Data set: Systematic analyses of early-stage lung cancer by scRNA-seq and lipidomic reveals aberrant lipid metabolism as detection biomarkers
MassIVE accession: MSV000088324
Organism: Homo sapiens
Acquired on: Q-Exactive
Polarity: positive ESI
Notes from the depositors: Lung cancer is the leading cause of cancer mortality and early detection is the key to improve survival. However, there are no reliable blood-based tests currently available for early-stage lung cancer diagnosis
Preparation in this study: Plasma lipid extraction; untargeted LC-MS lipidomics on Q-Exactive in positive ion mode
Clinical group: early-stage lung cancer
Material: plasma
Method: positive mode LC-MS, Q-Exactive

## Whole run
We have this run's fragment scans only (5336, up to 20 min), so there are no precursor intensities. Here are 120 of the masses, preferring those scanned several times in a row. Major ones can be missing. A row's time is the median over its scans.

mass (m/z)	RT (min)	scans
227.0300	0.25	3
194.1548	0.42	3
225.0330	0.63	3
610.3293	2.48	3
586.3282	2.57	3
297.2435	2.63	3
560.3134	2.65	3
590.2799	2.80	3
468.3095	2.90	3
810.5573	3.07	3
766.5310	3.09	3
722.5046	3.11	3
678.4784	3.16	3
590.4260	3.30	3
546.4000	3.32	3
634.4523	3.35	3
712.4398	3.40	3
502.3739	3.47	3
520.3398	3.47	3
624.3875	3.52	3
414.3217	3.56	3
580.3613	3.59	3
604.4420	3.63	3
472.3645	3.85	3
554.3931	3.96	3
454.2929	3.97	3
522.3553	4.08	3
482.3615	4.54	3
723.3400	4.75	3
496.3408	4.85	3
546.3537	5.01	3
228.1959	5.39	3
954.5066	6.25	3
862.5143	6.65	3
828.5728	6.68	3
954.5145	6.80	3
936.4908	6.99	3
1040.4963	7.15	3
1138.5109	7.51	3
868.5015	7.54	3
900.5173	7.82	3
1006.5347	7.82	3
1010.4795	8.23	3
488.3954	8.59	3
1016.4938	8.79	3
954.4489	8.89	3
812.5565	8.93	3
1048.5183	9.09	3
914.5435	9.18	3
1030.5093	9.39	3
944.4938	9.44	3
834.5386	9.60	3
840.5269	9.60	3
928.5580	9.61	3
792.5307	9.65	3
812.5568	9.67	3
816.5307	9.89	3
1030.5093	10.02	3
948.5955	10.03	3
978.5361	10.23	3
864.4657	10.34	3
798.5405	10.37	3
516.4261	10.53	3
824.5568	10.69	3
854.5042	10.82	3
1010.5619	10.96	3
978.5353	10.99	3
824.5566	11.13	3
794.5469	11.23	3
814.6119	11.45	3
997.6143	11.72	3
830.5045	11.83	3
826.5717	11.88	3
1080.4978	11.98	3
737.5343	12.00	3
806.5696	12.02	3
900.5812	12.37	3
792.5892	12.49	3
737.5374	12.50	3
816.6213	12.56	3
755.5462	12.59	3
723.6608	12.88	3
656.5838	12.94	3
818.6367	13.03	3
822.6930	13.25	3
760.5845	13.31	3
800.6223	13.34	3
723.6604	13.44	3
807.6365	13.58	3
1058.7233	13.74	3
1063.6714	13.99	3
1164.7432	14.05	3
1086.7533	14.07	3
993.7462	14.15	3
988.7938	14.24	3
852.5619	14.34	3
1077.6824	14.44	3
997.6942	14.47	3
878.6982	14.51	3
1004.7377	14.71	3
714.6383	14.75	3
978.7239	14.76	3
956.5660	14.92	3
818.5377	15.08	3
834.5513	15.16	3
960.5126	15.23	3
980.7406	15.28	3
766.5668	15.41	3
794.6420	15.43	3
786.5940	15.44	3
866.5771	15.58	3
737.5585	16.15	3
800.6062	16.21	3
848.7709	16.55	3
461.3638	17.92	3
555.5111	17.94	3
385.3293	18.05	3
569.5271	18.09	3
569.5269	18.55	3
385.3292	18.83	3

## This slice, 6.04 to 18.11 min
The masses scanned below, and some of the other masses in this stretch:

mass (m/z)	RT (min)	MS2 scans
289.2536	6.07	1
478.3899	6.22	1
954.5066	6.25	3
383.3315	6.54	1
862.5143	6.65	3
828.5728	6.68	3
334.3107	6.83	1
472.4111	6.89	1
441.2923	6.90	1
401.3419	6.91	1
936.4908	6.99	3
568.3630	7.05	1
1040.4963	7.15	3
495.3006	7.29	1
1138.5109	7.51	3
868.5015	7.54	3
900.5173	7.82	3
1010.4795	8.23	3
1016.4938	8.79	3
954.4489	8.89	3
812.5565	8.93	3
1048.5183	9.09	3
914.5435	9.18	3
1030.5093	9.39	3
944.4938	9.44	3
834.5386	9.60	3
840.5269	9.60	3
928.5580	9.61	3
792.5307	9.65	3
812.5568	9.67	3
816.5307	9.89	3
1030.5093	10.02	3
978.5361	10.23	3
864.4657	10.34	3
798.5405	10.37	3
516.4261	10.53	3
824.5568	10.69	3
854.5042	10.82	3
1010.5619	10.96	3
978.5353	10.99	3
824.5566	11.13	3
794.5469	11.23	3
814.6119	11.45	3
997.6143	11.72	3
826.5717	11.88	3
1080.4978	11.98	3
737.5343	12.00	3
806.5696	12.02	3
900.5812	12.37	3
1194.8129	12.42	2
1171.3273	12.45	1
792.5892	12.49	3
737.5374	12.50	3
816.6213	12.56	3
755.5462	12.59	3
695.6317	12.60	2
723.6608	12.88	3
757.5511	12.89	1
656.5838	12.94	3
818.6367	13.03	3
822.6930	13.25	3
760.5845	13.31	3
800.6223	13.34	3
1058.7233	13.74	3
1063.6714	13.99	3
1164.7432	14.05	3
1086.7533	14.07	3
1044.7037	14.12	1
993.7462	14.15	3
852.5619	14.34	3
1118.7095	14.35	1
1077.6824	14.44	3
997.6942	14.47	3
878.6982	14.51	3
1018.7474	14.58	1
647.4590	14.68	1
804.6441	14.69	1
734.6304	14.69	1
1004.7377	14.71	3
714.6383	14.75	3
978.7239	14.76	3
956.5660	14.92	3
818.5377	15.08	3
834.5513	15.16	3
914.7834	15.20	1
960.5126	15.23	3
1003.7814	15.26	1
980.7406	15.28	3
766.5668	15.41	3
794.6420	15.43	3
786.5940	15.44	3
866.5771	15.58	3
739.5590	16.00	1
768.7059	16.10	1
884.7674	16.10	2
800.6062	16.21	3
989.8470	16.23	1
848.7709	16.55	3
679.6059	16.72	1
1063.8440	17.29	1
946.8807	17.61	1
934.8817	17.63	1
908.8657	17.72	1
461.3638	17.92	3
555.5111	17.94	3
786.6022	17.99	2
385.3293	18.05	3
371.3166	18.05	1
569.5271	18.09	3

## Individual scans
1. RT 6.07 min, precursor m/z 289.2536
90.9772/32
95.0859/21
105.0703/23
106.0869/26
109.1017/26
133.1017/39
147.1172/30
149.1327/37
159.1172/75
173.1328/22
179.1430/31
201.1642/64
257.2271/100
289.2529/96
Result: The ion is C20H33O+.
Annotated peaks:
289.2529 C20H33O+ (precursor)
257.2271 C19H29+ (loss of CH4O)
201.1642 C15H21+ (loss of C5H12O)
179.1430 C12H19O+
173.1328 C13H17+
159.1172 C12H15+
149.1327 C11H17+
147.1172 C11H15+
133.1017 C10H13+
109.1017 C8H13+
105.0703 C8H9+
95.0859 C7H11+

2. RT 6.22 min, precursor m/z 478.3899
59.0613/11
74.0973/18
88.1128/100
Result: The ion is C29H52NO4+.
Annotated peaks:
88.1128 C5H14N+
74.0973 C4H12N+

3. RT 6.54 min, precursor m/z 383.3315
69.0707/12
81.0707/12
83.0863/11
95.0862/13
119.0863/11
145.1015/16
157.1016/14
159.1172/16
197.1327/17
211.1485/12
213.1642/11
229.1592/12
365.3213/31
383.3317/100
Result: The ion is C27H43O+. Class: Steroids and steroid derivatives.
Annotated peaks:
383.3317 C27H43O+ (precursor)
365.3213 C27H41+ (loss of H2O)
229.1592 C16H21O+
213.1642 C16H21+
211.1485 C16H19+
197.1327 C15H17+
159.1172 C12H15+
157.1016 C12H13+
145.1015 C11H13+
119.0863 C9H11+
95.0862 C7H11+
83.0863 C6H11+
81.0707 C6H9+
69.0707 C5H9+

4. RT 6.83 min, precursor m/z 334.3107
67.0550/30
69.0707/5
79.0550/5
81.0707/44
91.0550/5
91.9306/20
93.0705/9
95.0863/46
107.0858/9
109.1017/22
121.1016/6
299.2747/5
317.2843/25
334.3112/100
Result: The ion is C22H40NO+.
Annotated peaks:
334.3112 C22H40NO+ (precursor)
317.2843 C22H37O+ (loss of NH3)
299.2747 C22H35+ (loss of H2O + NH3)
121.1016 C9H13+
109.1017 C8H13+
107.0858 C8H11+
95.0863 C7H11+
93.0705 C7H9+
91.0550 C7H7+
81.0707 C6H9+
79.0550 C6H7+
69.0707 C5H9+
67.0550 C5H7+

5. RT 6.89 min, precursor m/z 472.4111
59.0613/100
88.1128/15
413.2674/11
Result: Fragments with one fitting formula: 88.1128 C5H14N+, 59.0613 C2H7N2+. Formula candidates: C26H54N3O4+, score 0.21.

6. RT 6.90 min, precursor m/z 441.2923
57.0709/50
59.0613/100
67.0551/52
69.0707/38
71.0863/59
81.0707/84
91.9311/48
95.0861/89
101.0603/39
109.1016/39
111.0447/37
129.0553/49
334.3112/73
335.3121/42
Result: Fragments with one fitting formula: 109.1016 C8H13+, 95.0861 C7H11+, 81.0707 C6H9+, 71.0863 C5H11+, 69.0707 C5H9+, 67.0551 C5H7+, 59.0613 C2H7N2+, 57.0709 C4H9+.

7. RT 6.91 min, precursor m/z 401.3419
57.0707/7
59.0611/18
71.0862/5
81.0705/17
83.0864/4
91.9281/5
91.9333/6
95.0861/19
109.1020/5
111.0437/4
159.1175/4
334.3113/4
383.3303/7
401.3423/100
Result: The ion is C27H45O2+. Class: Steroids and steroid derivatives.
Candidates for C27H44O2 [M+H]+, with the chance of each:
7-Oxocholesterol, CC(C)CCCC(C)C1CCC2C3C(=O)C=C4CC(O)CCC4(C)C3CCC12C, p=0.26
CCCCCCCCC1CCC2C3C(=O)C=C4CC(O)CCC4(C)C3CCC12C, p=0.10
5alpha-Cholestane-3,6-dione, CC(C)CCCC(C)C1CCC2C3CC(=O)C4CC(=O)CCC4(C)C3CCC12C, p=0.06
CC(C)CCCC(C)C1CCC2C3C(=O)C=C4CCCC(O)C4(C)C3CCC12C, p=0.05
CC(C)CCCC(C)C1CCC2C3C(C=O)=C4CC(O)CCC4(C)C3CCC12C, p=0.05
other, p=0.48
Annotated peaks:
401.3423 C27H45O2+ (precursor)
383.3303 C27H43O+ (loss of H2O)
159.1175 C12H15+
111.0437 C6H7O2+
109.1020 C8H13+
95.0861 C7H11+
83.0864 C6H11+
81.0705 C6H9+
71.0862 C5H11+
57.0707 C4H9+

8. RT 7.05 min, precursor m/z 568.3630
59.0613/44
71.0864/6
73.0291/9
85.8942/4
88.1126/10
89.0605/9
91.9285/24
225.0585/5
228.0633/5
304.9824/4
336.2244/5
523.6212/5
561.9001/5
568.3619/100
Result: Fragments with one fitting formula: 89.0605 C4H9O2+, 88.1126 C5H14N+, 73.0291 C3H5O2+, 71.0864 C5H11+, 59.0613 C2H7N2+.

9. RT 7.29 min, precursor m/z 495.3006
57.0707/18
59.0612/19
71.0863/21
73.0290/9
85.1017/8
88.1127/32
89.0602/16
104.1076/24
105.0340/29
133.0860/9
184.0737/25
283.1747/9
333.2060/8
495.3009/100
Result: Fragments with one fitting formula: 104.1076 C5H14NO+, 89.0602 C4H9O2+, 88.1127 C5H14N+, 85.1017 C6H13+, 73.0290 C3H5O2+, 71.0863 C5H11+, 59.0612 C2H7N2+, 57.0707 C4H9+.

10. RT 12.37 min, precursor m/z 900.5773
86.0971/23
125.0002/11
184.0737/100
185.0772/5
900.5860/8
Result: Tentative composition C49H84NNaO10P+. This ion alone may not settle the call.
Annotated peaks:
900.5860 C49H84NNaO10P+ (precursor)
86.0971 C5H12N+

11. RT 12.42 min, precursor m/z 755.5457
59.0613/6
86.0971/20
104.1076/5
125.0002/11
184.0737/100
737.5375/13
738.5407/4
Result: Neutral losses: H2O to 737.5375. Fragments with one fitting formula: 104.1076 C5H14NO+, 86.0971 C5H12N+, 59.0613 C2H7N2+.

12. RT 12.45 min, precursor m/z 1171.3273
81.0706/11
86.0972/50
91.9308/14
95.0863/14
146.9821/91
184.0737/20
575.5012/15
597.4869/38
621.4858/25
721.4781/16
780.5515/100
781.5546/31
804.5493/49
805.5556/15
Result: Fragments with one fitting formula: 95.0863 C7H11+, 86.0972 C5H12N+, 81.0706 C6H9+.

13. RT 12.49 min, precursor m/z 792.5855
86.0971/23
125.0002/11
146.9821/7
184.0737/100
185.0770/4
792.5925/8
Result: Likely the lipid PC O-38:6 (C46H82NO7P, [M+H]+).
Annotated peaks:
792.5925 C46H83NO7P+ (precursor)
125.0002 C2H6O4P+
86.0971 C5H12N+

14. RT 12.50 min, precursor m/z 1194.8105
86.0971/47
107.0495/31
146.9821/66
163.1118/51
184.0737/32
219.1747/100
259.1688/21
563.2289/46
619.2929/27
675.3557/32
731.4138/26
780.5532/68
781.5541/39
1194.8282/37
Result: Fragments with one fitting formula: 86.0971 C5H12N+.

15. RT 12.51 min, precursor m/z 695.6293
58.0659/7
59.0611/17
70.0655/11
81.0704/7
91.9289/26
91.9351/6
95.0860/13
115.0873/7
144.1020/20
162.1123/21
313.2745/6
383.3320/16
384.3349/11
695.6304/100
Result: Tentative composition C42H83N2O5+.
Annotated peaks:
695.6304 C42H83N2O5+ (precursor)
313.2745 C19H37O3+
162.1123 C7H16NO3+
144.1020 C7H14NO2+
115.0873 C5H11N2O+
95.0860 C7H11+
81.0704 C6H9+
70.0655 C4H8N+
59.0611 C2H7N2+
58.0659 C3H8N+

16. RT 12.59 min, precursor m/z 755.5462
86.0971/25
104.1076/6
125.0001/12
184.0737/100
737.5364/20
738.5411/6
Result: Neutral losses: H2O to 737.5364. Fragments with one fitting formula: 104.1076 C5H14NO+, 86.0971 C5H12N+.

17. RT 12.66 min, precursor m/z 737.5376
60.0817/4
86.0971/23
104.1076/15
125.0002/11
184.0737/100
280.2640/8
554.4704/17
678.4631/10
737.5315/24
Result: Fragments with one fitting formula: 104.1076 C5H14NO+, 86.0971 C5H12N+.

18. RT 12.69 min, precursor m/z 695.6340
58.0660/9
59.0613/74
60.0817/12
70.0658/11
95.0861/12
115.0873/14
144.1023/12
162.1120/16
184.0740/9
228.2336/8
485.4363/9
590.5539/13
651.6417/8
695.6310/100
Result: Tentative composition C42H83N2O5+. A better scan would help confirm this.
Annotated peaks:
695.6310 C42H83N2O5+ (precursor)
651.6417 C41H83N2O3+ (loss of CO2)
590.5539 C38H72NO3+
485.4363 C28H57N2O4+
228.2336 C14H30NO+
162.1120 C7H16NO3+
144.1023 C7H14NO2+
115.0873 C5H11N2O+
95.0861 C7H11+
70.0658 C4H8N+
60.0817 C3H10N+
59.0613 C2H7N2+
58.0660 C3H8N+

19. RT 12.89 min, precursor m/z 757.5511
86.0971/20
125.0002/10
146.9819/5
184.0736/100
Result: Likely the lipid PC 34:3 (C42H78NO8P, [M+H]+). The selected precursor is its M+1 isotope peak.

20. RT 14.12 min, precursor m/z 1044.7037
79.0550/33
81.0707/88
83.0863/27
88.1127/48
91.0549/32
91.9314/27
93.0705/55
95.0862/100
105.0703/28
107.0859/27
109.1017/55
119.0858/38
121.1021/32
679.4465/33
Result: Fragments with one fitting formula: 121.1021 C9H13+, 119.0858 C9H11+, 109.1017 C8H13+, 107.0859 C8H11+, 105.0703 C8H9+, 95.0862 C7H11+, 93.0705 C7H9+, 91.0549 C7H7+, 88.1127 C5H14N+, 83.0863 C6H11+, 81.0707 C6H9+, 79.0550 C6H7+.

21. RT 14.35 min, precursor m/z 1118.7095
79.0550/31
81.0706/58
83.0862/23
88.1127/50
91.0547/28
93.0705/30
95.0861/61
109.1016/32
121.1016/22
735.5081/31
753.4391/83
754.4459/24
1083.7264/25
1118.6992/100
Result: Fragments with one fitting formula: 121.1016 C9H13+, 109.1016 C8H13+, 95.0861 C7H11+, 93.0705 C7H9+, 91.0547 C7H7+, 88.1127 C5H14N+, 83.0862 C6H11+, 81.0706 C6H9+, 79.0550 C6H7+.

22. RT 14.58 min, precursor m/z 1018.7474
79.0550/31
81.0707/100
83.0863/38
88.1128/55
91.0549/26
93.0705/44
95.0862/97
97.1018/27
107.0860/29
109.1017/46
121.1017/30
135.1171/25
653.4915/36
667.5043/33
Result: Fragments with one fitting formula: 135.1171 C10H15+, 121.1017 C9H13+, 109.1017 C8H13+, 107.0860 C8H11+, 97.1018 C7H13+, 95.0862 C7H11+, 93.0705 C7H9+, 91.0549 C7H7+, 88.1128 C5H14N+, 83.0863 C6H11+, 81.0707 C6H9+, 79.0550 C6H7+.

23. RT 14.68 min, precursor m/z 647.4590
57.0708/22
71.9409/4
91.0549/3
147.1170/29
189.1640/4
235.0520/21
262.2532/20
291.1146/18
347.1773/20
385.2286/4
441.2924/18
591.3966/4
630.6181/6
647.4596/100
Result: Likely formula C42H63O3P ([M+H]+, ion C42H64O3P+). Class: Benzene and substituted derivatives.
Annotated peaks:
647.4596 C42H64O3P+ (precursor)
591.3966 C38H56O3P+ (loss of C4H8)
347.1773 C20H28O3P+
291.1146 C16H20O3P+
235.0520 C12H12O3P+
189.1640 C14H21+
147.1170 C11H15+
91.0549 C7H7+
57.0708 C4H9+

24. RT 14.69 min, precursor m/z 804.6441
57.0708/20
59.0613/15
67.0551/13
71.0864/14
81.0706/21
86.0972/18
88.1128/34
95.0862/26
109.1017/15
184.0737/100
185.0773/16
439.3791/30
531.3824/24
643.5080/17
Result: PC 37:0, C45H90NO8P, [M+H]+; phosphatidylcholine by its class-specific fragments.
Annotated peaks:
643.5080 C37H72O6P+
531.3824 C29H56O6P+
439.3791 C27H51O4+
109.1017 C8H13+
95.0862 C7H11+
88.1128 C5H14N+
86.0972 C5H12N+
81.0706 C6H9+
71.0864 C5H11+
67.0551 C5H7+
57.0708 C4H9+

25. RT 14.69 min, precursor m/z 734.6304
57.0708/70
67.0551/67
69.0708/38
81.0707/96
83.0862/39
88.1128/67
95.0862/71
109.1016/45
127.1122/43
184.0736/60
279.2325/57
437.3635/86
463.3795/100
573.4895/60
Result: The ion is best explained as C45H84NO6+.
Annotated peaks:
573.4895 C37H65O4+
463.3795 C29H51O4+
437.3635 C27H49O4+
279.2325 C18H31O2+
127.1122 C8H15O+
109.1016 C8H13+
95.0862 C7H11+
83.0862 C6H11+
81.0707 C6H9+
69.0708 C5H9+
67.0551 C5H7+
57.0708 C4H9+

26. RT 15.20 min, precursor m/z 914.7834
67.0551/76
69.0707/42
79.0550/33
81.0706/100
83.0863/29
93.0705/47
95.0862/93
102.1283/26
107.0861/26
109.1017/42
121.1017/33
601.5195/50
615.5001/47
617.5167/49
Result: The ion is C57H104NO7+. Class: Glycerolipids.
Annotated peaks:
617.5167 C39H69O5+
615.5001 C39H67O5+
601.5195 C39H69O4+
121.1017 C9H13+
109.1017 C8H13+
107.0861 C8H11+
95.0862 C7H11+
93.0705 C7H9+
83.0863 C6H11+
81.0706 C6H9+
79.0550 C6H7+
69.0707 C5H9+
67.0551 C5H7+

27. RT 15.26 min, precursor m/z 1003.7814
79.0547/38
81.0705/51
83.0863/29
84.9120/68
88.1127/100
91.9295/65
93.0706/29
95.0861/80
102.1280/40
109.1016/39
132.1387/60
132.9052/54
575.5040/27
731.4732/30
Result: Fragments with one fitting formula: 132.1387 C7H18NO+, 109.1016 C8H13+, 102.1280 C6H16N+, 95.0861 C7H11+, 93.0706 C7H9+, 88.1127 C5H14N+, 83.0863 C6H11+, 81.0705 C6H9+, 79.0547 C6H7+.

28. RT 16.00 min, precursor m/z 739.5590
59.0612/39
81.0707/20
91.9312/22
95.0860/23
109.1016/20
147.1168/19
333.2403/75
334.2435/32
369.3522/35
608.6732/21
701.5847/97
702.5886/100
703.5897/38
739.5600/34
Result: Fragments with one fitting formula: 109.1016 C8H13+, 95.0860 C7H11+, 81.0707 C6H9+, 59.0612 C2H7N2+.

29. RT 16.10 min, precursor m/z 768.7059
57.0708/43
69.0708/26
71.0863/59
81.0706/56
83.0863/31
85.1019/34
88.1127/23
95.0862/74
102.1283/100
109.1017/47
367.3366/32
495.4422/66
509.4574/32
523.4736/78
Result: The ion is C47H94NO6+. Class: Glycerolipids.
Annotated peaks:
523.4736 C33H63O4+
509.4574 C32H61O4+
495.4422 C31H59O4+
367.3366 C27H43+
109.1017 C8H13+
95.0862 C7H11+
85.1019 C6H13+
83.0863 C6H11+
81.0706 C6H9+
71.0863 C5H11+
69.0708 C5H9+
57.0708 C4H9+

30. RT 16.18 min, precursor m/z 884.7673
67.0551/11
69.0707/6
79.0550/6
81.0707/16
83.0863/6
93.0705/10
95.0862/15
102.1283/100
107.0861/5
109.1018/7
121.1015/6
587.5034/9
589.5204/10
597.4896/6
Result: The ion is C56H102NO6+. Class: Glycerolipids.
Annotated peaks:
597.4896 C39H65O4+
589.5204 C38H69O4+
587.5034 C38H67O4+
121.1015 C9H13+
109.1018 C8H13+
107.0861 C8H11+
95.0862 C7H11+
93.0705 C7H9+
83.0863 C6H11+
81.0707 C6H9+
79.0550 C6H7+
69.0707 C5H9+
67.0551 C5H7+

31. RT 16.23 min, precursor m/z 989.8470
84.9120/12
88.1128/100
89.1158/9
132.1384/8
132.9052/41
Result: Fragments with one fitting formula: 132.1384 C7H18NO+, 88.1128 C5H14N+.

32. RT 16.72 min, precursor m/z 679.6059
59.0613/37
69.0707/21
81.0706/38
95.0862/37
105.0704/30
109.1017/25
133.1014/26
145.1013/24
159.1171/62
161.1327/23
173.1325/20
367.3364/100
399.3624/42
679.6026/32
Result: Fragments with one fitting formula: 159.1171 C12H15+, 145.1013 C11H13+, 133.1014 C10H13+, 109.1017 C8H13+, 105.0704 C8H9+, 95.0862 C7H11+, 81.0706 C6H9+, 69.0707 C5H9+, 59.0613 C2H7N2+. Formula candidates: C46H79O3+, score 0.41.

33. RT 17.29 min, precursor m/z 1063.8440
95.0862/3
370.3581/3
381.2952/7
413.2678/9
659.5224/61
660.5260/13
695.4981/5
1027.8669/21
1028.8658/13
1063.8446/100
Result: Neutral losses: HCl to 1027.8669. Fragments with one fitting formula: 95.0862 C7H11+.

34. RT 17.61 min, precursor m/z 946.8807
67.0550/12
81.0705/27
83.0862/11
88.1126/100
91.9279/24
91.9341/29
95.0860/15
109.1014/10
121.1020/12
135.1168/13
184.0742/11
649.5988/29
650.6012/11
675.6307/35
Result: The ion is C60H116NO6+. Class: Glycerolipids.
Annotated peaks:
675.6307 C44H83O4+
135.1168 C10H15+
121.1020 C9H13+
109.1014 C8H13+
95.0860 C7H11+
83.0862 C6H11+
81.0705 C6H9+
67.0550 C5H7+

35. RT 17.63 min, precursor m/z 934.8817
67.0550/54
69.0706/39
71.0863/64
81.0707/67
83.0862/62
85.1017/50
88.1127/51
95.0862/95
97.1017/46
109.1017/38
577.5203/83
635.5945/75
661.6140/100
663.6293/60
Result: Precursor ion composition C59H116NO6+; no structure assigned.
Annotated peaks:
663.6293 C43H83O4+
661.6140 C43H81O4+
577.5203 C37H69O4+
109.1017 C8H13+
97.1017 C7H13+
95.0862 C7H11+
88.1127 C5H14N+
85.1017 C6H13+
83.0862 C6H11+
81.0707 C6H9+
71.0863 C5H11+
69.0706 C5H9+
67.0550 C5H7+

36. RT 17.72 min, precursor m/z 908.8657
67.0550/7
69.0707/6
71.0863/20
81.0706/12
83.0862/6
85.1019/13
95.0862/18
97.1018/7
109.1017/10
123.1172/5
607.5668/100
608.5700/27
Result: [M+NH4]+ of TG 54:0, C57H110O6 (rule-based lipid annotation). Sum composition; the individual chains are not resolved.
Annotated peaks:
607.5668 C39H75O4+
123.1172 C9H15+
109.1017 C8H13+
97.1018 C7H13+
95.0862 C7H11+
85.1019 C6H13+
83.0862 C6H11+
81.0706 C6H9+
71.0863 C5H11+
69.0707 C5H9+
67.0550 C5H7+

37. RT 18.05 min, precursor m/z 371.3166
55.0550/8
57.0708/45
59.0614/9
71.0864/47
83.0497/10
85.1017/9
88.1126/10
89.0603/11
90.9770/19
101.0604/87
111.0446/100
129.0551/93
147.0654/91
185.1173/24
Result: Tentative: Di(2-ethylhexyl) adipate (C22H42O4, [M+H]+), CCCCC(CC)COC(=O)CCCCC(=O)OCC(CC)CCCC, or a close isomer. Class: Lipids and lipid-like molecules / Fatty Acyls.
Annotated peaks:
147.0654 C6H11O4+
129.0551 C6H9O3+
111.0446 C6H7O2+
101.0604 C5H9O2+
83.0497 C5H7O+
71.0864 C5H11+
57.0708 C4H9+
55.0550 C4H7+

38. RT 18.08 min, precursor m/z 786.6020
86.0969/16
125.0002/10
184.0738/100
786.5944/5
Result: PC 36:2, C44H84NO8P, [M+H]+; phosphatidylcholine by its class-specific fragments.
Annotated peaks:
125.0002 C2H6O4P+
86.0969 C5H12N+

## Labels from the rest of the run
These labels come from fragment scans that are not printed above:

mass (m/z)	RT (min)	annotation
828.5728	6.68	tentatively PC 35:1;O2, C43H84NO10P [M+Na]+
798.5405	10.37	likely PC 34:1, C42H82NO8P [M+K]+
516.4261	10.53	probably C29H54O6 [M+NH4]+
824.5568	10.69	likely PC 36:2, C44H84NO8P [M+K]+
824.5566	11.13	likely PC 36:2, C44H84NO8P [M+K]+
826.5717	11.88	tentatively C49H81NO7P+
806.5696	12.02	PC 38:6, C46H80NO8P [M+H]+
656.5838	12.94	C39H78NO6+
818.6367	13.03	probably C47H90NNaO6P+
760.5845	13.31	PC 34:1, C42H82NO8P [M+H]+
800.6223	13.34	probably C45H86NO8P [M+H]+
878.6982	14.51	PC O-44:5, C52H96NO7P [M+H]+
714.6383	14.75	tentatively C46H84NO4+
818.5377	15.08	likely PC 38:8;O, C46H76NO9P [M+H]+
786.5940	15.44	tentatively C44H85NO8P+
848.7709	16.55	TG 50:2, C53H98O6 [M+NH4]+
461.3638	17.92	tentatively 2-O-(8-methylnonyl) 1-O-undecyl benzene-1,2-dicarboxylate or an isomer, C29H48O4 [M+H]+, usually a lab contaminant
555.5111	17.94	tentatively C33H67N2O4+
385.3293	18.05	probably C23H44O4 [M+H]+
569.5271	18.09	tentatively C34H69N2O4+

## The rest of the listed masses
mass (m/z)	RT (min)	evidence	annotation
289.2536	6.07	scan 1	C20H33O+
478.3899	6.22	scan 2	C29H52NO4+
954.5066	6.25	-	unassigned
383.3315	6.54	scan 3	C27H43O+
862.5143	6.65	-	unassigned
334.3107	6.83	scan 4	C22H40NO+
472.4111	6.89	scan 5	unassigned
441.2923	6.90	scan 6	unassigned
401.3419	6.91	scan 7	C27H45O2+
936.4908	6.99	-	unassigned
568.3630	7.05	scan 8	unassigned
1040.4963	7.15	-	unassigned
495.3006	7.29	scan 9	unassigned
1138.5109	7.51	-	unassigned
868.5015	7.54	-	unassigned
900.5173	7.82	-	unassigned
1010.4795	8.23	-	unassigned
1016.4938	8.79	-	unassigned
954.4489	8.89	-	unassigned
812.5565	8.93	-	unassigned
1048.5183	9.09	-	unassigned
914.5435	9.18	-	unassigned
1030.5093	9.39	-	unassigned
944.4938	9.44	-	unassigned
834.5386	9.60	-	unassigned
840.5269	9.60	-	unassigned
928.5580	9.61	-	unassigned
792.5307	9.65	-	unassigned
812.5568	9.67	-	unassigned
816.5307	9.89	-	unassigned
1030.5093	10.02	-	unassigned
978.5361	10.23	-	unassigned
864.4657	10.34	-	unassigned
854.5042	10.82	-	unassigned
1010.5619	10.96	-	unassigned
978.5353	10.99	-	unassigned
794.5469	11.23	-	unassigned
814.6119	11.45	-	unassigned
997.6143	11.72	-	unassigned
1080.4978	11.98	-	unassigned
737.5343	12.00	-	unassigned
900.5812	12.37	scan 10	tentatively C49H84NNaO10P+
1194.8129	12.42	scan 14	unassigned
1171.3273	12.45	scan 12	unassigned
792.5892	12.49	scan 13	likely PC O-38:6, C46H82NO7P [M+H]+
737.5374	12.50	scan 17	unassigned
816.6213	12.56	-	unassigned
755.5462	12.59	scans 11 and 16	unassigned
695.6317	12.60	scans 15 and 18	tentatively C42H83N2O5+
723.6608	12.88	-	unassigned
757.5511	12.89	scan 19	perhaps an isotope peak of C42H79NO8P+
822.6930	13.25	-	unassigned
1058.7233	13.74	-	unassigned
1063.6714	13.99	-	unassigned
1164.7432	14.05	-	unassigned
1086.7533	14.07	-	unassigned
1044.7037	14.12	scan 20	unassigned
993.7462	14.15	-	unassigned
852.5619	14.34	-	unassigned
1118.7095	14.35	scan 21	unassigned
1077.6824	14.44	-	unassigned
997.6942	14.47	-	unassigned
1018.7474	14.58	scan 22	unassigned
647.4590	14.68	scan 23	probably C42H63O3P [M+H]+
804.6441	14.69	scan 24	PC 37:0, C45H90NO8P [M+H]+
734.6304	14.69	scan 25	C45H84NO6+
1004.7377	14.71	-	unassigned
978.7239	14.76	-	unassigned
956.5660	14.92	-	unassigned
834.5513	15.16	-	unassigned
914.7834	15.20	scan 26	C57H104NO7+
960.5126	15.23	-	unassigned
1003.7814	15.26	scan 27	unassigned
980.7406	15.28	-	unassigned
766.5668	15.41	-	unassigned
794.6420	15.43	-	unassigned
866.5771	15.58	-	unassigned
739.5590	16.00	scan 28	unassigned
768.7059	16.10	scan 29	C47H94NO6+
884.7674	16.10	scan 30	C56H102NO6+
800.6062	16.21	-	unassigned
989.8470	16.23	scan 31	unassigned
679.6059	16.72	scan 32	unassigned
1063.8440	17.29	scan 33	unassigned
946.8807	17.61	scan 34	C60H116NO6+
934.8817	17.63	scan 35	C59H116NO6+
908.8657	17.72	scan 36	TG 54:0, C57H110O6 [M+NH4]+
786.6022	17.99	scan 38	PC 36:2, C44H84NO8P [M+H]+
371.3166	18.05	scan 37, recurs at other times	tentatively Di(2-ethylhexyl) adipate or an isomer, C22H42O4 [M+H]+, usually a lab contaminant (perhaps background, or a peak's tail)